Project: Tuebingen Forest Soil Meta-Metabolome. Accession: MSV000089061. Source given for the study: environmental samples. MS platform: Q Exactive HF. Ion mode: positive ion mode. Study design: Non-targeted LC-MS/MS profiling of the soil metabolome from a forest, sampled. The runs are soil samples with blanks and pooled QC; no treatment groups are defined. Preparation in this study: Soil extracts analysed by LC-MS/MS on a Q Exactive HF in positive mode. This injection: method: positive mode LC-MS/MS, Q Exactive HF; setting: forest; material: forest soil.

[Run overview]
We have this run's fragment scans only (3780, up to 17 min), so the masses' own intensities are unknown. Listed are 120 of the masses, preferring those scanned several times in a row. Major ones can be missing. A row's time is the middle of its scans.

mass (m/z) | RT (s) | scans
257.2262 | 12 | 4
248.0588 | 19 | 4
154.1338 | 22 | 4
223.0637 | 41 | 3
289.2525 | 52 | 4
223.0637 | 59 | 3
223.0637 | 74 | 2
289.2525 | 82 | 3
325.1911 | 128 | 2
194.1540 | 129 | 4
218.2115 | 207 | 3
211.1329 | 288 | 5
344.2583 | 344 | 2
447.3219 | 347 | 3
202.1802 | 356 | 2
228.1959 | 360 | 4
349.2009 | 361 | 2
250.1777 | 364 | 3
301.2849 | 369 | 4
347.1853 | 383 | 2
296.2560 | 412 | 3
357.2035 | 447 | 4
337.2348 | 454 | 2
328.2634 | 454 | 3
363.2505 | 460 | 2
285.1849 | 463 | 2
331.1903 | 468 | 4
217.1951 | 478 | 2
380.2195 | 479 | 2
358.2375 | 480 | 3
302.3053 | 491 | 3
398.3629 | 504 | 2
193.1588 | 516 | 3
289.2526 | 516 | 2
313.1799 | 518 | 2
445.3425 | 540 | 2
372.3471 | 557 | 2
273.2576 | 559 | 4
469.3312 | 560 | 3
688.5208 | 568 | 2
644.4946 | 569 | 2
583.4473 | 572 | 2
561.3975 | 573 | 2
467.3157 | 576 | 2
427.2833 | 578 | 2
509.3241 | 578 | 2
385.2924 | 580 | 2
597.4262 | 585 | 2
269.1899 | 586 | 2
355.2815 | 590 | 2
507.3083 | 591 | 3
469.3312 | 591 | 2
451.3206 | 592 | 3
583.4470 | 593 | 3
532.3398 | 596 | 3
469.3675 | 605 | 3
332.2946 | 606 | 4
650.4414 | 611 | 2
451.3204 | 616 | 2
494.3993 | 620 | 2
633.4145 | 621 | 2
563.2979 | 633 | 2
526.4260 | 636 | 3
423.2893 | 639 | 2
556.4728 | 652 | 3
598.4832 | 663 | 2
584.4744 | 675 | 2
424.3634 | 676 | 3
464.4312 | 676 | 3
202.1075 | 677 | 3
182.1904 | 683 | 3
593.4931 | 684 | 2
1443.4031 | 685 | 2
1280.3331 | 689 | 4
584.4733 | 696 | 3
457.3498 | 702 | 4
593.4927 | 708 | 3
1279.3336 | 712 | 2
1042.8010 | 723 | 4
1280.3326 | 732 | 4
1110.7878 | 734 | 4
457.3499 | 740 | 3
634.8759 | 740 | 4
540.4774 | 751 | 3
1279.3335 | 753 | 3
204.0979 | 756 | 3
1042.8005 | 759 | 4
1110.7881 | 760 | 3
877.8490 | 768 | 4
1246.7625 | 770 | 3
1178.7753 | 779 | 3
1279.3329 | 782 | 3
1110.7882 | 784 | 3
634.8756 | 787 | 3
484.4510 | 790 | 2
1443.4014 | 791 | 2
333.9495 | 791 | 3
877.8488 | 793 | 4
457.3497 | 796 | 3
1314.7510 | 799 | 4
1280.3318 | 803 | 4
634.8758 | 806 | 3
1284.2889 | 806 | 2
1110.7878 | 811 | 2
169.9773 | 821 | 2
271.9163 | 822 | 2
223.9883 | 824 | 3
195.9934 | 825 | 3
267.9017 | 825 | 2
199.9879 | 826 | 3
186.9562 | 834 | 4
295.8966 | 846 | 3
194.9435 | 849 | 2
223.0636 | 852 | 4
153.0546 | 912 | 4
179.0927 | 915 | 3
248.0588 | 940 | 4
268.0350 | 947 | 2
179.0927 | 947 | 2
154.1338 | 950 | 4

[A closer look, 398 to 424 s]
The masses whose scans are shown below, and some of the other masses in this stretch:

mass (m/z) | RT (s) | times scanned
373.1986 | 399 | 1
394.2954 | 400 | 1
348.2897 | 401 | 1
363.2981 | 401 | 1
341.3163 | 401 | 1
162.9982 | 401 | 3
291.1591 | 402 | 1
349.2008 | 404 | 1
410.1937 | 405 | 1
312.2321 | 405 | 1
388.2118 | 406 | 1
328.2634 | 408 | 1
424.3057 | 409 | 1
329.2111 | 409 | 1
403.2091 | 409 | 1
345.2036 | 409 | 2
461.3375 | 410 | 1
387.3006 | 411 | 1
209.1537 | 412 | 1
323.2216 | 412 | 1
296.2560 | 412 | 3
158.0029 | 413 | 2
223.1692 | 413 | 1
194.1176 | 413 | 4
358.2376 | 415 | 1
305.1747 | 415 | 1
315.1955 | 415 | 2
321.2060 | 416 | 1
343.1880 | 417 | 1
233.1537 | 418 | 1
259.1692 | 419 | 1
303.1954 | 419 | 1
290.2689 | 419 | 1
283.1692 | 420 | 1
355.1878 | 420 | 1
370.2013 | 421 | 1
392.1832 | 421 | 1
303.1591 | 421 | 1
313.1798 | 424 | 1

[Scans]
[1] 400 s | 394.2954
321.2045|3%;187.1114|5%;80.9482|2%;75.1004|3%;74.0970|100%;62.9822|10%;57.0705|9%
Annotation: Ion formula probably C23H40NO4+.
Fragment ions: m/z 187.1114 C13H15O+; m/z 74.0970 C4H12N+; m/z 57.0705 C4H9+

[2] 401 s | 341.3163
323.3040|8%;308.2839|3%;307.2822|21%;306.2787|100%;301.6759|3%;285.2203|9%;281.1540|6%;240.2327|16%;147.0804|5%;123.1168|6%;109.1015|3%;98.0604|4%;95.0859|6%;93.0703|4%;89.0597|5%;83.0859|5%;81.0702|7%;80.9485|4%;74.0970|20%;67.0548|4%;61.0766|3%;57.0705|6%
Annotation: Tentatively the lipid FA 18:1;O amide of ethylenediamine (C20H40N2O2, [M+H]+).
Fragment ions: m/z 306.2787 C20H36NO+ loss of H2O + NH3; m/z 240.2327 C15H30NO+ loss of C5H11NO; m/z 147.0804 C10H11O+; m/z 123.1168 C9H15+; m/z 98.0604 C5H8NO+; m/z 95.0859 C7H11+; m/z 93.0703 C7H9+; m/z 83.0859 C6H11+; m/z 81.0702 C6H9+; m/z 74.0970 C4H12N+; m/z 67.0548 C5H7+; m/z 57.0705 C4H9+

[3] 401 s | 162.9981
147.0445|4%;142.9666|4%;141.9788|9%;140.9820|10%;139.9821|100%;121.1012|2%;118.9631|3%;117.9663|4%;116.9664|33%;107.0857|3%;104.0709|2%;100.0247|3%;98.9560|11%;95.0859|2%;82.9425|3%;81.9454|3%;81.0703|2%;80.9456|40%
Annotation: Reads as inorganic or metal-containing ion.

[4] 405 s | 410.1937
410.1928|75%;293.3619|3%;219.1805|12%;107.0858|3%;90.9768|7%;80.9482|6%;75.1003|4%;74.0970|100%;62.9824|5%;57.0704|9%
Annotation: Likely formula C22H29NO5 ([M+Na]+, ion C22H29NNaO5+). This ion alone may not settle the call.
Fragment ions: m/z 410.1928 precursor; m/z 74.0970 C4H12N+; m/z 57.0704 C4H9+

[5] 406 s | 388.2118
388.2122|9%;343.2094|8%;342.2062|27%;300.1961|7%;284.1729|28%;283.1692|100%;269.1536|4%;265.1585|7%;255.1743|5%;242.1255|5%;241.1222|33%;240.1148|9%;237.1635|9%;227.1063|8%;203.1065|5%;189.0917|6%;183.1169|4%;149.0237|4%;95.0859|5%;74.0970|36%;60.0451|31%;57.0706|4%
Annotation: Comes out with scan 4, and together they fit one molecule, C22H29NO5, as [M+Na]+ there and [M+H]+ here. So this ion is probably C22H30NO5+.
Fragment ions: m/z 388.2122 precursor; m/z 342.2062 C21H28NO3+ loss of CH2O2; m/z 300.1961 C19H26NO2+ loss of C3H4O3; m/z 283.1692 C19H23O2+ loss of C3H7NO3; m/z 269.1536 C18H21O2+ loss of C4H9NO3; m/z 265.1585 C19H21O+ loss of C3H9NO4; m/z 255.1743 C18H23O+ loss of C4H7NO4; m/z 241.1222 C16H17O2+ loss of C6H13NO3; m/z 237.1635 C18H21+ loss of C4H9NO5; m/z 227.1063 C15H15O2+ loss of C7H15NO3; m/z 203.1065 C13H15O2+ loss of C9H15NO3; m/z 189.0917 C12H13O2+ loss of C10H17NO3; m/z 183.1169 C14H15+; m/z 95.0859 C7H11+; m/z 74.0970 C4H12N+; m/z 60.0451 C2H6NO+; m/z 57.0706 C4H9+

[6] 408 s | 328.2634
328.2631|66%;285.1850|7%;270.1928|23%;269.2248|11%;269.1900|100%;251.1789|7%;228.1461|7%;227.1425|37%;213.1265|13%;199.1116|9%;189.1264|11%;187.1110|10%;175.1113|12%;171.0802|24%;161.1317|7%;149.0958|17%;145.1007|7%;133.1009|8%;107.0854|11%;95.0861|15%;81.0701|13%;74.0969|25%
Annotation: Ion formula probably C22H34NO+. This ion alone may not settle the call.
Fragment ions: m/z 328.2631 precursor; m/z 269.1900 C19H25O+ loss of C3H9N; m/z 251.1789 C19H23+; m/z 227.1425 C16H19O+ loss of C6H15N; m/z 199.1116 C14H15O+ loss of C8H19N; m/z 175.1113 C12H15O+ loss of C10H19N; m/z 171.0802 C12H11O+ loss of C10H23N; m/z 149.0958 C10H13O+ loss of C12H21N; m/z 145.1007 C11H13+ loss of C11H21NO; m/z 107.0854 C8H11+; m/z 95.0861 C7H11+; m/z 81.0701 C6H9+; m/z 74.0969 C4H12N+

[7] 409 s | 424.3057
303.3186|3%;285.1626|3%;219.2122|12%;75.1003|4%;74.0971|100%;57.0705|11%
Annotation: Ion formula probably C24H42NO5+.
Fragment ions: m/z 74.0971 C4H12N+; m/z 57.0705 C4H9+

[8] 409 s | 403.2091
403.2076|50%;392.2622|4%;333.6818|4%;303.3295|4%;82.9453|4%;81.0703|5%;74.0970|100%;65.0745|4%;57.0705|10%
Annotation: The ion is C21H32NaO6+. This scan alone may not settle the call. Much of the strong signal is not assigned to this ion.

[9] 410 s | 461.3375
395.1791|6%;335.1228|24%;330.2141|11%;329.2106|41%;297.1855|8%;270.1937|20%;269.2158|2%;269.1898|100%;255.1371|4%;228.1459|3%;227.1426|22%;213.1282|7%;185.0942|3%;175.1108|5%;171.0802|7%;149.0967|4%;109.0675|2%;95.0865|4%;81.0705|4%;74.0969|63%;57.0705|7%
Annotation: Ion formula probably C27H45N2O4+.
Fragment ions: m/z 329.2106 C21H29O3+ loss of C6H16N2O; m/z 269.1898 C19H25O+ loss of C8H20N2O3; m/z 227.1426 C16H19O+; m/z 213.1282 C15H17O+; m/z 171.0802 C12H11O+; m/z 149.0967 C10H13O+; m/z 74.0969 C4H12N+; m/z 57.0705 C4H9+

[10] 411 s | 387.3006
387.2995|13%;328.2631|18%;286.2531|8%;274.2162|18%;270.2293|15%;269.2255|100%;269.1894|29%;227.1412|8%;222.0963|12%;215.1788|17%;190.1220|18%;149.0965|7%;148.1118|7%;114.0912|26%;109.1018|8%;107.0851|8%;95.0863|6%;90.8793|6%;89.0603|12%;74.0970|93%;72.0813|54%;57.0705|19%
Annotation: Ion formula probably C24H39N2O2+. This ion alone may not settle the call.
Fragment ions: m/z 387.2995 precursor; m/z 328.2631 C22H34NO+ loss of C2H5NO; m/z 286.2531 C20H32N+ loss of C4H7NO2; m/z 274.2162 C18H28NO+ loss of C6H11NO; m/z 269.1894 C19H25O+ loss of C5H14N2O; m/z 215.1788 C16H23+ loss of C8H16N2O2; m/z 190.1220 C12H16NO+ loss of C12H23NO; m/z 149.0965 C10H13O+; m/z 148.1118 C10H14N+; m/z 114.0912 C6H12NO+; m/z 109.1018 C8H13+; m/z 107.0851 C8H11+; m/z 95.0863 C7H11+; m/z 74.0970 C4H12N+; m/z 72.0813 C4H10N+; m/z 57.0705 C4H9+

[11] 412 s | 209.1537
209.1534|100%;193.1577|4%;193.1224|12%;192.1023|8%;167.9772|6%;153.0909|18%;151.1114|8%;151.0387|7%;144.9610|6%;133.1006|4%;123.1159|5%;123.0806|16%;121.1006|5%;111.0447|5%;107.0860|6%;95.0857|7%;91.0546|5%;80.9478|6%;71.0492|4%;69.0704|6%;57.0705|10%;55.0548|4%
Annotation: The ion is C13H21O2+.
Possible structures for C13H20O2 [M+H]+ (probability): CC(=O)C=CC12OC1(C)CCCC2(C)C: 47%; CC1CC=C2C(C)(C)CC(=O)CC2(C)O1: 6%; Nectriatone C, CC(=O)C=CC1(C)C(C)CCC(=O)C1C: 4%; other: 43%
Fragment ions: m/z 209.1534 precursor; m/z 193.1224 C12H17O2+ loss of CH4; m/z 153.0909 C9H13O2+ loss of C4H8; m/z 151.1114 C10H15O+ loss of C3H6O; m/z 123.0806 C8H11O+ loss of C5H10O; m/z 111.0447 C6H7O2+ loss of C7H14; m/z 107.0860 C8H11+ loss of C5H10O2; m/z 95.0857 C7H11+ loss of C6H10O2; m/z 91.0546 C7H7+ loss of C6H14O2; m/z 71.0492 C4H7O+ loss of C9H14O; m/z 69.0704 C5H9+ loss of C8H12O2; m/z 57.0705 C4H9+ loss of C9H12O2; m/z 55.0548 C4H7+ loss of C9H14O2

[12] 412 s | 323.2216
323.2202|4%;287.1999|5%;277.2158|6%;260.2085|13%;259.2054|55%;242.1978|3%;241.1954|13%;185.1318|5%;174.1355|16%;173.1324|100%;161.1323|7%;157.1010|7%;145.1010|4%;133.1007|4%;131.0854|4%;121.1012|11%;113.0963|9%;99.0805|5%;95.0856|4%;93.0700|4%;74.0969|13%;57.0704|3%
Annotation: Likely formula C19H30O4 ([M+H]+, ion C19H31O4+).
Fragment ions: m/z 323.2202 precursor; m/z 277.2158 C18H29O2+ loss of CH2O2; m/z 259.2054 C18H27O+ loss of CH2O2 + H2O; m/z 241.1954 C18H25+; m/z 173.1324 C13H17+ loss of C6H14O4; m/z 161.1323 C12H17+ loss of C7H14O4; m/z 157.1010 C12H13+; m/z 131.0854 C10H11+ loss of C9H20O4; m/z 113.0963 C7H13O+; m/z 99.0805 C6H11O+; m/z 93.0700 C7H9+

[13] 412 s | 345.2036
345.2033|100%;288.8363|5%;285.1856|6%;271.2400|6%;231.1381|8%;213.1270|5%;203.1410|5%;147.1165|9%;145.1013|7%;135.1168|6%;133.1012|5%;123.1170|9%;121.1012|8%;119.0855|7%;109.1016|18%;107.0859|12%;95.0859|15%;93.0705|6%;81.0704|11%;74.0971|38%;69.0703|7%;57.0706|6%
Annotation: Comes out with scan 12, and the two masses fit one molecule, C19H30O4, as [M+H]+ there and [M+Na]+ here. The ion is then C19H30NaO4+.
Fragment ions: m/z 345.2033 precursor; m/z 285.1856 C19H25O2+; m/z 231.1381 C15H19O2+; m/z 203.1410 C12H20NaO+ loss of C7H10O3; m/z 147.1165 C11H15+ loss of C8H15NaO4; m/z 145.1013 C11H13+; m/z 135.1168 C10H15+; m/z 123.1170 C9H15+; m/z 119.0855 C9H11+; m/z 109.1016 C8H13+; m/z 107.0859 C8H11+; m/z 95.0859 C7H11+; m/z 93.0705 C7H9+; m/z 81.0704 C6H9+; m/z 69.0703 C5H9+; m/z 57.0706 C4H9+

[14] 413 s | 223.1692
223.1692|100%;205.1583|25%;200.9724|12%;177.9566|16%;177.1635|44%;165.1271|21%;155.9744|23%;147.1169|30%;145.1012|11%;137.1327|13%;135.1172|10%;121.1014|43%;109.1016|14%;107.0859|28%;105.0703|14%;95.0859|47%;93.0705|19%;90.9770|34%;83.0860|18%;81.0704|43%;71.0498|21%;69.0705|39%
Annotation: The ion is C14H23O2+.
Fragment ions: m/z 223.1692 precursor; m/z 205.1583 C14H21O+ loss of H2O; m/z 177.1635 C13H21+ loss of CH2O2; m/z 165.1271 C11H17O+ loss of C3H6O; m/z 147.1169 C11H15+ loss of C3H8O2; m/z 145.1012 C11H13+; m/z 137.1327 C10H17+ loss of C4H6O2; m/z 135.1172 C10H15+ loss of C4H8O2; m/z 109.1016 C8H13+ loss of C6H10O2; m/z 107.0859 C8H11+ loss of C6H12O2; m/z 105.0703 C8H9+ loss of C6H14O2; m/z 95.0859 C7H11+ loss of C7H12O2; m/z 93.0705 C7H9+ loss of C7H14O2; m/z 83.0860 C6H11+ loss of C8H12O2; m/z 81.0704 C6H9+ loss of C8H14O2; m/z 71.0498 C4H7O+ loss of C10H16O; m/z 69.0705 C5H9+ loss of C9H14O2

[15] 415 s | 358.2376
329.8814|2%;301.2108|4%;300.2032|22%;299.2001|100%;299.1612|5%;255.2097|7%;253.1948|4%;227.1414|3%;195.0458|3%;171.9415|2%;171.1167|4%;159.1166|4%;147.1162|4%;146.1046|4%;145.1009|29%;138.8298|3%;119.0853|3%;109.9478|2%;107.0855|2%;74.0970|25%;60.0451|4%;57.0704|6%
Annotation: Ion formula probably C22H32NO3+.
Fragment ions: m/z 299.2001 C20H27O2+ loss of C2H5NO; m/z 253.1948 C19H25+ loss of C3H7NO3; m/z 145.1009 C11H13+; m/z 74.0970 C4H12N+; m/z 60.0451 C2H6NO+; m/z 57.0704 C4H9+

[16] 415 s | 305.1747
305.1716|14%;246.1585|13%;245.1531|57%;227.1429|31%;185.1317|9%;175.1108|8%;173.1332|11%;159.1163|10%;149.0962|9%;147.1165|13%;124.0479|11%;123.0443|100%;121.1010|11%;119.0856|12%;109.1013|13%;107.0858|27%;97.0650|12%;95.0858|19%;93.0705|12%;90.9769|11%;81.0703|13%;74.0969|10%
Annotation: Likely formula C18H24O4 ([M+H]+, ion C18H25O4+).
Possible structures for C18H24O4 [M+H]+ (probability): COC(=O)C1(C)CCCC2(C)C3CCC(=O)C=C3C(=O)CC12 (in silico): 19%; CC(=O)OC1CCC(C)(C)C2CC(=O)C(c3ccoc3)C12C: 3%; other: 78%
Fragment ions: m/z 305.1716 precursor; m/z 245.1531 C16H21O2+ loss of C2H4O2; m/z 227.1429 C16H19O+ loss of C2H6O3; m/z 185.1317 C14H17+ loss of C4H8O4; m/z 173.1332 C13H17+ loss of C5H8O4; m/z 159.1163 C12H15+ loss of C6H10O4; m/z 149.0962 C10H13O+ loss of C8H12O3; m/z 147.1165 C11H15+ loss of C7H10O4; m/z 123.0443 C7H7O2+ loss of C11H18O2; m/z 119.0856 C9H11+ loss of C9H14O4; m/z 109.1013 C8H13+ loss of C10H12O4; m/z 107.0858 C8H11+ loss of C10H14O4; m/z 97.0650 C6H9O+; m/z 95.0858 C7H11+; m/z 93.0705 C7H9+; m/z 81.0703 C6H9+

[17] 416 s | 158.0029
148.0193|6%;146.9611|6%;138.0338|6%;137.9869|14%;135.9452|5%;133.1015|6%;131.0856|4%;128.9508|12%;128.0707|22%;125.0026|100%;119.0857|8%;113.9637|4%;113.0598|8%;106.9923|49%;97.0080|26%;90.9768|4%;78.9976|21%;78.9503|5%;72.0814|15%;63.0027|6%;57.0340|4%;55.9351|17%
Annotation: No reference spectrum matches. Formula: undetermined.

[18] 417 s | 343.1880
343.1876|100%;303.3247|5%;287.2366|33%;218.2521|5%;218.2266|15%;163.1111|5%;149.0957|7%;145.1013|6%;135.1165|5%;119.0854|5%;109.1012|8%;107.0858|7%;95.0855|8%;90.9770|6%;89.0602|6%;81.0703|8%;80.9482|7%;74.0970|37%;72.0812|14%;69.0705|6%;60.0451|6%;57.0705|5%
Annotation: The ion is C19H28NaO4+. This ion alone may not settle the call.

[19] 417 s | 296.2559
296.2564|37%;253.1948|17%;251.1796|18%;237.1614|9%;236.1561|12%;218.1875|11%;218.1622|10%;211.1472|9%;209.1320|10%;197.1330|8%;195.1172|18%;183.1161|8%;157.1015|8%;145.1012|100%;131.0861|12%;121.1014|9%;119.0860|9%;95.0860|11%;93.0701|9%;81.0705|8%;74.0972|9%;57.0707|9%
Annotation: The ion is C16H35NNaO2+. This ion alone may not settle the call.

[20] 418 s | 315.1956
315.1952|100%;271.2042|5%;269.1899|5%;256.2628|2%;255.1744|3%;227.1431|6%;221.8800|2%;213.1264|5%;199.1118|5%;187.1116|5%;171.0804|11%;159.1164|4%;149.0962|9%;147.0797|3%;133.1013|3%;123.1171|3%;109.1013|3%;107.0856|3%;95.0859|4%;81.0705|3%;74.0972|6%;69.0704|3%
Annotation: Likely formula C20H26O3 ([M+H]+, ion C20H27O3+). This scan alone may not settle the call.
Possible structures for C20H26O3 [M+H]+ (probability): CC(C)c1ccc2c(c1)C(=O)CC1C(C)(C(=O)O)CCCC21C: 11%; 12-Oxograndiflorenic acid, C=C1CC23CCC4C(C)(C(=O)O)CCCC4(C)C2=CC(=O)C1C3: 6%; CC(C)c1ccc2c(c1)C(=O)CC1C(C)(OC=O)CCCC21C: 5%; other: 78%
Fragment ions: m/z 315.1952 precursor; m/z 269.1899 C19H25O+ loss of CH2O2; m/z 255.1744 C18H23O+ loss of C2H4O2; m/z 227.1431 C16H19O+ loss of C4H8O2; m/z 199.1118 C14H15O+ loss of C6H12O2; m/z 187.1116 C13H15O+ loss of C7H12O2; m/z 171.0804 C12H11O+ loss of C8H16O2; m/z 159.1164 C12H15+ loss of C8H12O3; m/z 149.0962 C10H13O+ loss of C10H14O2; m/z 147.0797 C10H11O+ loss of C10H16O2; m/z 123.1171 C9H15+ loss of C11H12O3; m/z 109.1013 C8H13+; m/z 107.0856 C8H11+; m/z 95.0859 C7H11+; m/z 81.0705 C6H9+; m/z 69.0704 C5H9+

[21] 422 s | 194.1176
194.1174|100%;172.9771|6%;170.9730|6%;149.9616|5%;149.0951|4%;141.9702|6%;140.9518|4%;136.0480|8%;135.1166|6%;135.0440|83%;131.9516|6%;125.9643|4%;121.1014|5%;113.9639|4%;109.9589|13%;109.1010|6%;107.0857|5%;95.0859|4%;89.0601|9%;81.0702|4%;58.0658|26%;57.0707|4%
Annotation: Ion formula probably C11H16NO2+.
Possible structures for C11H16NO2 [M]+ (probability): (3-carboxyphenyl)methyl-trimethylazanium, C[N+](C)(C)Cc1cccc(C(=O)O)c1: 47%; (4-carboxyphenyl)methyl-trimethylazanium, C[N+](C)(C)Cc1ccc(C(=O)O)cc1: 5%; other: 48%
Fragment ions: m/z 194.1174 precursor; m/z 135.1166 C10H15+ loss of CHNO2; m/z 135.0440 C8H7O2+ loss of C3H9N; m/z 109.1010 C8H13+ loss of C3H3NO2; m/z 107.0857 C8H11+ loss of C3H5NO2; m/z 95.0859 C7H11+ loss of C4H5NO2; m/z 81.0702 C6H9+ loss of C5H7NO2; m/z 58.0658 C3H8N+ loss of C8H8O2; m/z 57.0707 C4H9+ loss of C7H7NO2

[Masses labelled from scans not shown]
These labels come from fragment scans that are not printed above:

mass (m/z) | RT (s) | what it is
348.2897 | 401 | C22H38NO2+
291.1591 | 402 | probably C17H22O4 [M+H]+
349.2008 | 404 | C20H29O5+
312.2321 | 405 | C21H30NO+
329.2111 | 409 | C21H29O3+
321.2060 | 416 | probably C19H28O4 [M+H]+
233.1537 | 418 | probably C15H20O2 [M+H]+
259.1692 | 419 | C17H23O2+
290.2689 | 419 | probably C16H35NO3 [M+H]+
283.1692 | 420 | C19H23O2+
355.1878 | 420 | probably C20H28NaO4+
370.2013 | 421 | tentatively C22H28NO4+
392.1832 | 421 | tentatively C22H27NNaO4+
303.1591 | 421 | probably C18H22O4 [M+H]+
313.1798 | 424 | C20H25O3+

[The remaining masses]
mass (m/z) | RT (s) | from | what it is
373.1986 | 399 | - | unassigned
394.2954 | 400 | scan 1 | tentatively C23H40NO4+
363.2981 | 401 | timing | probably [M+Na]+ of the molecule that gives 341.3163 (tentatively FA 18:1;O amide of ethylenediamine)
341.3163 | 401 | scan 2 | tentatively FA 18:1;O amide of ethylenediamine, C20H40N2O2 [M+H]+
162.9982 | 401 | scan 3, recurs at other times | probably an inorganic or metal-containing ion (perhaps background, or a peak's tail)
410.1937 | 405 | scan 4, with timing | probably [M+Na]+ of the molecule that gives 388.2118 (C22H29NO5)
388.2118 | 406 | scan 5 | probably C22H29NO5 [M+H]+
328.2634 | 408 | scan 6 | tentatively C22H34NO+
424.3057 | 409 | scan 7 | tentatively C24H42NO5+
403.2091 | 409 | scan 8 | probably C21H32NaO6+ (the spectrum may be mixed)
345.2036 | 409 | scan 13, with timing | probably [M+Na]+ of the molecule that gives 323.2216 (C19H30O4)
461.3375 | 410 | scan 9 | tentatively C27H45N2O4+
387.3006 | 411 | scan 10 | tentatively C24H39N2O2+
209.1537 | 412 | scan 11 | C13H21O2+
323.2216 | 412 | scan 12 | probably C19H30O4 [M+H]+
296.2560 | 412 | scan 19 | probably C16H35NNaO2+
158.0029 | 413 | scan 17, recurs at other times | unassigned (perhaps background, or a peak's tail)
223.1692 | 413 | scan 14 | C14H23O2+
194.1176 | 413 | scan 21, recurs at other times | tentatively C11H16NO2+ (perhaps background, or a peak's tail)
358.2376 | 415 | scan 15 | tentatively C22H32NO3+
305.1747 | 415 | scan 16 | probably C18H24O4 [M+H]+
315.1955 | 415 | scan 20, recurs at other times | probably C20H26O3 [M+H]+ (perhaps background, or a peak's tail)
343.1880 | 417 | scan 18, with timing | probably [M+Na]+ of the molecule that gives 321.2060 (C19H28O4)
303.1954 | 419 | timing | probably [M+H-H2O]+ of the molecule that gives 321.2060 (C19H28O4)

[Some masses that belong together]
- At 401 s, 2 masses probably come from one molecule, tentatively FA 18:1;O amide of ethylenediamine (C20H40N2O2): 341.3163 [M+H]+ and 363.2981 [M+Na]+.
- At 406 s, 2 masses probably come from one molecule, C22H29NO5: 388.2118 [M+H]+ and 410.1937 [M+Na]+.
- At 412 s, 2 masses probably come from one molecule, C19H30O4: 323.2216 [M+H]+ and 345.2036 [M+Na]+.
- At 416 s, 3 masses probably come from one molecule, C19H28O4: 321.2060 [M+H]+, 343.1880 [M+Na]+ and 303.1954 [M+H-H2O]+.